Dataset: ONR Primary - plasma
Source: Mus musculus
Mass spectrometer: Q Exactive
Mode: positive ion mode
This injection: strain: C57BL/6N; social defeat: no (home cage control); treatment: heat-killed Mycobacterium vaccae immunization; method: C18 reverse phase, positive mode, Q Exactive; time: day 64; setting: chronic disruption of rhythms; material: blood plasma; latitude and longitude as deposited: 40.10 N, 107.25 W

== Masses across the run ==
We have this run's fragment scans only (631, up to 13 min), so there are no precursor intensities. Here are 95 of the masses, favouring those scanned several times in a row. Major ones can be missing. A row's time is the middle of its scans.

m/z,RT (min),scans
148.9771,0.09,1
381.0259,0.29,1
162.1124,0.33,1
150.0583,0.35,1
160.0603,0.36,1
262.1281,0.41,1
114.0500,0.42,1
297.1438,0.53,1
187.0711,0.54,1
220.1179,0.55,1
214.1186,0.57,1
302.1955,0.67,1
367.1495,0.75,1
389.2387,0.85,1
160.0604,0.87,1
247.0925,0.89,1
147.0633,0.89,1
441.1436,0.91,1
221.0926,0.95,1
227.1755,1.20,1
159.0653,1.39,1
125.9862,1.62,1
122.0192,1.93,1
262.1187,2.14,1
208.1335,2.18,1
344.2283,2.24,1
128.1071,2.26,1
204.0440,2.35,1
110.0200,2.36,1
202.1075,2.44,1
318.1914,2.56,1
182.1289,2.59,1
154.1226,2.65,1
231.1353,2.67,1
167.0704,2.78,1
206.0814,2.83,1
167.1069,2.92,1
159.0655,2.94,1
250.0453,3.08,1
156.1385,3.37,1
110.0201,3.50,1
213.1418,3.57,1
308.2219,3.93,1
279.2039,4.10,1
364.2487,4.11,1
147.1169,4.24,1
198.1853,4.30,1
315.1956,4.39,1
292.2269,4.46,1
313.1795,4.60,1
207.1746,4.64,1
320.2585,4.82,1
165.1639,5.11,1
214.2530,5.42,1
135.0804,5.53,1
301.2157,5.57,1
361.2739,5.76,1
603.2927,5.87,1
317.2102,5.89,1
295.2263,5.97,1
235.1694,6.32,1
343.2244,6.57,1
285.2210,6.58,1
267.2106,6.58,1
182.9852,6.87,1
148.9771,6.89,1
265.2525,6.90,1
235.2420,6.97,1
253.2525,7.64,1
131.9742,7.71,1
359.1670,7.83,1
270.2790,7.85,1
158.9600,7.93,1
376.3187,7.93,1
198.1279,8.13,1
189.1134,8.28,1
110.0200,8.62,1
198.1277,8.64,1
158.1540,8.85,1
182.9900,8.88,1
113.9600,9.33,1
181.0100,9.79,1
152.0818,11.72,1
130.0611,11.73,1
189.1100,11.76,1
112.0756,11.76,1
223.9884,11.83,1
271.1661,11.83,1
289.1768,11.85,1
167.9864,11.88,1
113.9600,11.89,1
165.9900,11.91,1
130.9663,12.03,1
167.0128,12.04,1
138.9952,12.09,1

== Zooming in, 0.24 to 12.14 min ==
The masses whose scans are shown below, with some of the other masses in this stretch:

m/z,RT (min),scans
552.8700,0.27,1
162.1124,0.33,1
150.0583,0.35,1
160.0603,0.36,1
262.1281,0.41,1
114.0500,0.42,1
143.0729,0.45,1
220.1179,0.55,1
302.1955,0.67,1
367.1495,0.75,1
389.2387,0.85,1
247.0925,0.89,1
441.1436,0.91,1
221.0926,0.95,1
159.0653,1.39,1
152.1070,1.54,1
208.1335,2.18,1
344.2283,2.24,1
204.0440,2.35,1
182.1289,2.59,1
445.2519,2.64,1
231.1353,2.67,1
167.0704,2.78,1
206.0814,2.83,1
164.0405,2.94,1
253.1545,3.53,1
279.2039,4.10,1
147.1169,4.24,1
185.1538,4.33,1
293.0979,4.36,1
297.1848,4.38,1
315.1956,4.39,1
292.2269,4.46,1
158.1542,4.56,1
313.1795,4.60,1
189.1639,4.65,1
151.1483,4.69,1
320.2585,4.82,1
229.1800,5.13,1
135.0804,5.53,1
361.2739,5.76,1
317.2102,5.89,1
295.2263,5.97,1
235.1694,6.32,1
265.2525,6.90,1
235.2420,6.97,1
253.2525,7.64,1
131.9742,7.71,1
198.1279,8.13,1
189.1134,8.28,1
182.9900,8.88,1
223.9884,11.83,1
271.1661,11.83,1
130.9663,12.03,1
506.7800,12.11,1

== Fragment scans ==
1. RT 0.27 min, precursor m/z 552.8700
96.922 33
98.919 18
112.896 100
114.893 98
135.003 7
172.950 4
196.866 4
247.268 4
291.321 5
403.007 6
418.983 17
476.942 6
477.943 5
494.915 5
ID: Reads as inorganic or metal-containing ion.

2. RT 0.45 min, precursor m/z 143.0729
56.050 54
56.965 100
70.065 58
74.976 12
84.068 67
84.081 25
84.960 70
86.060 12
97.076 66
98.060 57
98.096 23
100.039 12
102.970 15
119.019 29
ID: Not annotated.

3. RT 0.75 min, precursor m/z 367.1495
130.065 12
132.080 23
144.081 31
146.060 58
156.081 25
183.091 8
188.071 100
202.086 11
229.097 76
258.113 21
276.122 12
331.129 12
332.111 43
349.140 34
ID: [M+H]+ of C17H22N2O7; probably 1-beta-D-Glucopyranosyl-L-tryptophan, NC(Cc1cn(C2OC(CO)C(O)C(O)C2O)c2ccccc12)C(=O)O or a near isomer.
Fragment ions: m/z 130.065 C9H8N+ | m/z 132.080 C9H10N+ | m/z 144.081 C10H10N+ | m/z 146.060 C9H8NO+ | m/z 156.081 C11H10N+ | m/z 183.091 C12H11N2+ | m/z 188.071 C11H10NO2+ | m/z 202.086 C12H12NO2+ | m/z 229.097 C13H13N2O2+ | m/z 258.113 C15H16NO3+ | m/z 276.122 C15H18NO4+ (C2H5NO3 lost) | m/z 331.129 C17H19N2O5+ (2 H2O lost) | m/z 349.140 C17H21N2O6+ (H2O lost)

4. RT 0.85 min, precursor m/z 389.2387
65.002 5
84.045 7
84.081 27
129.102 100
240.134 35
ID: Tentative composition C17H33N4O6+.
Chance of each structure for C17H32N4O6 [M+H]+: Lys-Glu-Ile, CCC(C)C(NC(=O)C(CCC(=O)O)NC(=O)C(N)CCCCN)C(=O)O 0.06 | Lys-Glu-Leu, CC(C)CC(NC(=O)C(CCC(=O)O)NC(=O)C(N)CCCCN)C(=O)O 0.06 | Glu-Lys-Ile, CCC(C)C(NC(=O)C(CCCCN)NC(=O)C(N)CCC(=O)O)C(=O)O 0.05 | COC(=O)CCC(N)C(=O)NC(CCCCN)C(=O)NC(C(=O)O)C(C)C (in silico) 0.03 | none of these 0.80
Fragment ions: m/z 65.002 C4HO+ | m/z 84.045 C4H6NO+ | m/z 84.081 C5H10N+ | m/z 129.102 C6H13N2O+ | m/z 240.134 C11H18N3O3+

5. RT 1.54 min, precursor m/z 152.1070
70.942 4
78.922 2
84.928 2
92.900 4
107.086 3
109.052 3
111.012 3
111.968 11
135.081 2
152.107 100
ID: C9H14NO+; most likely C9H13NO as [M+H]+. No structure assigned.

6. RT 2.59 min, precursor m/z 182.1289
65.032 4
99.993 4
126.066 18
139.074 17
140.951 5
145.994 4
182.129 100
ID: C9H16N3O+; most likely C9H15N3O as [M+H]+. No structure assigned.
Fragment ions: m/z 126.066 C5H8N3O+ (C4H8 lost) | m/z 139.074 C6H9N3O+• | m/z 182.129 C9H16N3O+ (precursor)

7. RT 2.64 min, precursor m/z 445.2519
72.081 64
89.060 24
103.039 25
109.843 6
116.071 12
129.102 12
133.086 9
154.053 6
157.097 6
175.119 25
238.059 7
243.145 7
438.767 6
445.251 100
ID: C17H33N8O6+; most likely C17H32N8O6 as [M+H]+. No structure assigned. Likely class: Polypeptides. This scan alone may not settle the call.
Fragment ions: m/z 72.081 C4H10N+ | m/z 89.060 C4H9O2+ | m/z 103.039 C4H7O3+ | m/z 116.071 C5H10NO2+ | m/z 129.102 C6H13N2O+ | m/z 133.086 C6H13O3+ | m/z 157.097 C7H13N2O2+ | m/z 175.119 C6H15N4O2+ | m/z 243.145 C10H19N4O3+ | m/z 445.251 C17H33N8O6+ (precursor)

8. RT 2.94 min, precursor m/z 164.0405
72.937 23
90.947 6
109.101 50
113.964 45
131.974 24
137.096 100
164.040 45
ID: Not annotated.

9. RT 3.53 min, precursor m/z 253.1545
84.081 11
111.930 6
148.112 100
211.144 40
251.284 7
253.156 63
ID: Tentative composition C13H21N2O3+. Likely class: Carboxylic acids and derivatives.
Fragment ions: m/z 84.081 C5H10N+ | m/z 148.112 C10H14N+ | m/z 211.144 C11H19N2O2+ (C2H2O lost) | m/z 253.156 C13H21N2O3+ (precursor)

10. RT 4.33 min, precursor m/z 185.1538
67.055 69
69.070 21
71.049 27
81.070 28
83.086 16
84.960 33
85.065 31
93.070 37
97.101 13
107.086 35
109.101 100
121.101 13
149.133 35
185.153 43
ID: Ion formula C11H21O2+; adduct and structure open.
Chance of each structure: undecane-2,10-dione, CC(=O)CCCCCCCC(C)=O as [M+H]+ 0.11 | 4,6-dihydroxy-9-methyldecan-2-one, CC(=O)CC(O)CC(O)CCC(C)C as [M+H-H2O]+ 0.04 | none of these 0.85
Fragment ions: m/z 67.055 C5H7+ | m/z 69.070 C5H9+ | m/z 71.049 C4H7O+ | m/z 81.070 C6H9+ | m/z 83.086 C6H11+ | m/z 85.065 C5H9O+ | m/z 93.070 C7H9+ | m/z 97.101 C7H13+ (C4H8O2 lost) | m/z 107.086 C8H11+ | m/z 109.101 C8H13+ (C3H8O2 lost) | m/z 121.101 C9H13+ | m/z 149.133 C11H17+ (2 H2O lost) | m/z 185.153 C11H21O2+ (precursor)

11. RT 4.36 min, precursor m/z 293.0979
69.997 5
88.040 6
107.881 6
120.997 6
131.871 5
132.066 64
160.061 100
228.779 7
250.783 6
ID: EDTA, O=C(O)CN(CCN(CC(=O)O)CC(=O)O)CC(=O)O or a close isomer (C10H16N2O8, [M+H]+). Likely class: Carboxylic acids and derivatives.
Chance of each structure for C10H16N2O8 [M+H]+: EDTA, O=C(O)CN(CCN(CC(=O)O)CC(=O)O)CC(=O)O 0.45 | none of these 0.55
Fragment ions: m/z 88.040 C3H6NO2+ | m/z 132.066 C5H10NO3+ | m/z 160.061 C6H10NO4+

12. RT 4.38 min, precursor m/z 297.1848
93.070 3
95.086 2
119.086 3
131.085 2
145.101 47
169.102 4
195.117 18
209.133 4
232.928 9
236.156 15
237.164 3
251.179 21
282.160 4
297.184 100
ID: Tentative composition C20H25O2+.
Fragment ions: m/z 93.070 C7H9+ | m/z 95.086 C7H11+ | m/z 119.086 C9H11+ | m/z 131.085 C10H11+ | m/z 145.101 C11H13+ | m/z 169.102 C13H13+ | m/z 195.117 C15H15+ | m/z 209.133 C16H17+ (C4H8O2 lost) | m/z 236.156 C18H20+• | m/z 237.164 C18H21+ (C2H4O2 lost) | m/z 251.179 C19H23+ (CH2O2 lost) | m/z 297.184 C20H25O2+ (precursor)

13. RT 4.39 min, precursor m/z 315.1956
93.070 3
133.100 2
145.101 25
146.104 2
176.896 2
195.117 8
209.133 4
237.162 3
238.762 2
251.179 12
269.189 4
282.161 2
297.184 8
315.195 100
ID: Ion formula C20H27O3+; adduct and structure open.
Chance of each structure for C20H28O4 [M+H-H2O]+: CC(C)(O)c1ccc2c(c1)C(O)CC1C(C)(C(=O)O)CCCC21C 0.26 | none of these 0.74
Fragment ions: m/z 93.070 C7H9+ | m/z 145.101 C11H13+ | m/z 195.117 C15H15+ | m/z 209.133 C16H17+ | m/z 251.179 C19H23+ (CH2O2 + H2O lost) | m/z 269.189 C19H25O+ (CH2O2 lost) | m/z 315.195 C20H27O3+ (precursor)

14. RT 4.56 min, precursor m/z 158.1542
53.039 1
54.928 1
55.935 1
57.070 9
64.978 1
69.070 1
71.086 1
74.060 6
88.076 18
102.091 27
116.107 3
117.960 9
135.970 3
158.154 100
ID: C9H20NO+; most likely C9H19NO as [M+H]+. No structure assigned.
Fragment ions: m/z 57.070 C4H9+ | m/z 69.070 C5H9+ (C4H11NO lost) | m/z 71.086 C5H11+ (C4H9NO lost) | m/z 74.060 C3H8NO+ (C6H12 lost) | m/z 88.076 C4H10NO+ (C5H10 lost) | m/z 102.091 C5H12NO+ (C4H8 lost) | m/z 116.107 C6H14NO+ (C3H6 lost) | m/z 158.154 C9H20NO+ (precursor)

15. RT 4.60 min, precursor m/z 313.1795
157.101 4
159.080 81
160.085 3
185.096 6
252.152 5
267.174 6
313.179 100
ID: Ion formula C20H25O3+; adduct and structure open. Likely class: Prenol lipids.
Fragment ions: m/z 157.101 C12H13+ | m/z 159.080 C11H11O+ | m/z 185.096 C13H13O+ | m/z 267.174 C19H23O+ (CH2O2 lost) | m/z 313.179 C20H25O3+ (precursor)

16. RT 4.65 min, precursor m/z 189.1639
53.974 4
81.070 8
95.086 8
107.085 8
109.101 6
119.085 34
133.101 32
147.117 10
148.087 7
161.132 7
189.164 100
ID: Ion formula C14H21+; adduct and structure open.
Fragment ions: m/z 81.070 C6H9+ | m/z 95.086 C7H11+ (C7H10 lost) | m/z 107.085 C8H11+ (C6H10 lost) | m/z 109.101 C8H13+ (C6H8 lost) | m/z 119.085 C9H11+ (C5H10 lost) | m/z 133.101 C10H13+ (C4H8 lost) | m/z 147.117 C11H15+ (C3H6 lost) | m/z 161.132 C12H17+ (C2H4 lost) | m/z 189.164 C14H21+ (precursor)

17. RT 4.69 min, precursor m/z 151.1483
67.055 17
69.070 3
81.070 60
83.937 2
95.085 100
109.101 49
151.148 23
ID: Ion formula C11H19+; adduct and structure open.
Fragment ions: m/z 67.055 C5H7+ (C6H12 lost) | m/z 81.070 C6H9+ (C5H10 lost) | m/z 95.085 C7H11+ (C4H8 lost) | m/z 109.101 C8H13+ (C3H6 lost) | m/z 151.148 C11H19+ (precursor)

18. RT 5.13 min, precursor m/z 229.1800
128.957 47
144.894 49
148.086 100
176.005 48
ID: Tentative composition C13H25O3+. Much of the strong signal is not assigned to this ion.

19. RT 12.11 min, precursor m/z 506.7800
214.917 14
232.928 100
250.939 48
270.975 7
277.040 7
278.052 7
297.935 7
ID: Reads as inorganic or metal-containing ion.

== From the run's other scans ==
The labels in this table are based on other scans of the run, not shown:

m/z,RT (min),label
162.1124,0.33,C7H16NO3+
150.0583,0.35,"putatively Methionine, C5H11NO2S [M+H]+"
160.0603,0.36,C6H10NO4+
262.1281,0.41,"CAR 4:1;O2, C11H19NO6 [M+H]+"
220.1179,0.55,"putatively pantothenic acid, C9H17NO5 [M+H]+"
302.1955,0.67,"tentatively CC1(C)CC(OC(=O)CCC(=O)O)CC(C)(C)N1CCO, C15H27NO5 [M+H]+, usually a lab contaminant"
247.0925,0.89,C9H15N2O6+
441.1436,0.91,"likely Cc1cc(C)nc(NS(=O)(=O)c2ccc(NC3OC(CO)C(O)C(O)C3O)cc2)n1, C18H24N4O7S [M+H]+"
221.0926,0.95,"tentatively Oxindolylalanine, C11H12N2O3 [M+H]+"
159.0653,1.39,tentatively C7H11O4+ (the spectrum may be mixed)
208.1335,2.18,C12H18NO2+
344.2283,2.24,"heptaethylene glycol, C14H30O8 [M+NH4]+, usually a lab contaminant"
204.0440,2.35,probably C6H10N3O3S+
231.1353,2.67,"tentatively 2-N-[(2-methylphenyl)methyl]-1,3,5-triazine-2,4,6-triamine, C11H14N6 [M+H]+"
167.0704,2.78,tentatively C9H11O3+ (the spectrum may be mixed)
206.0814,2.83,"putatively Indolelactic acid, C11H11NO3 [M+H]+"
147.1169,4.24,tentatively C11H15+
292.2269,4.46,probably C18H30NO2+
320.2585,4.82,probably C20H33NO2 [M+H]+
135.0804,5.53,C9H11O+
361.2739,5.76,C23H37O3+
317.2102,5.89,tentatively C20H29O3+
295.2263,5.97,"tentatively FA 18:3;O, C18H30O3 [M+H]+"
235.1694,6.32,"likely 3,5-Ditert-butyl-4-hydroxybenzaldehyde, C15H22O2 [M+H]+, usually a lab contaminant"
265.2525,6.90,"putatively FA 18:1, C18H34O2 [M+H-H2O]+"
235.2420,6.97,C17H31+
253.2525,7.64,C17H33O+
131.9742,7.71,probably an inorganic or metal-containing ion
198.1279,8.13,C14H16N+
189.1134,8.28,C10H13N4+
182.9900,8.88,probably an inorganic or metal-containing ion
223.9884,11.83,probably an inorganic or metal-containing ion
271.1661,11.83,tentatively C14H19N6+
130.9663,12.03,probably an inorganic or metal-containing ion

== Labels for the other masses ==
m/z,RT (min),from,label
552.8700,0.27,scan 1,probably an inorganic or metal-containing ion
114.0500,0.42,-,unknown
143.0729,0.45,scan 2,unknown
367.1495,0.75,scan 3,"likely 1-beta-D-Glucopyranosyl-L-tryptophan or an isomer, C17H22N2O7 [M+H]+"
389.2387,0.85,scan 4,tentatively C17H33N4O6+
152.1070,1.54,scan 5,probably C9H13NO [M+H]+
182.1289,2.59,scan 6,probably C9H15N3O [M+H]+
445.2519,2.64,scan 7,probably C17H32N8O6 [M+H]+
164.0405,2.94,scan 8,unknown
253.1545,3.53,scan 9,tentatively C13H21N2O3+
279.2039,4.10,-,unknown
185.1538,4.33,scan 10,C11H21O2+
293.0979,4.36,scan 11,"EDTA or an isomer, C10H16N2O8 [M+H]+, usually a lab contaminant"
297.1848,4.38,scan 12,tentatively C20H25O2+
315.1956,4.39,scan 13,C20H27O3+
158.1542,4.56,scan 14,probably C9H19NO [M+H]+
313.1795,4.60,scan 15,C20H25O3+
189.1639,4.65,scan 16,C14H21+
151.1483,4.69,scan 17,C11H19+
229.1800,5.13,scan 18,tentatively C13H25O3+ (the spectrum may be mixed)
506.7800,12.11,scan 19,probably an inorganic or metal-containing ion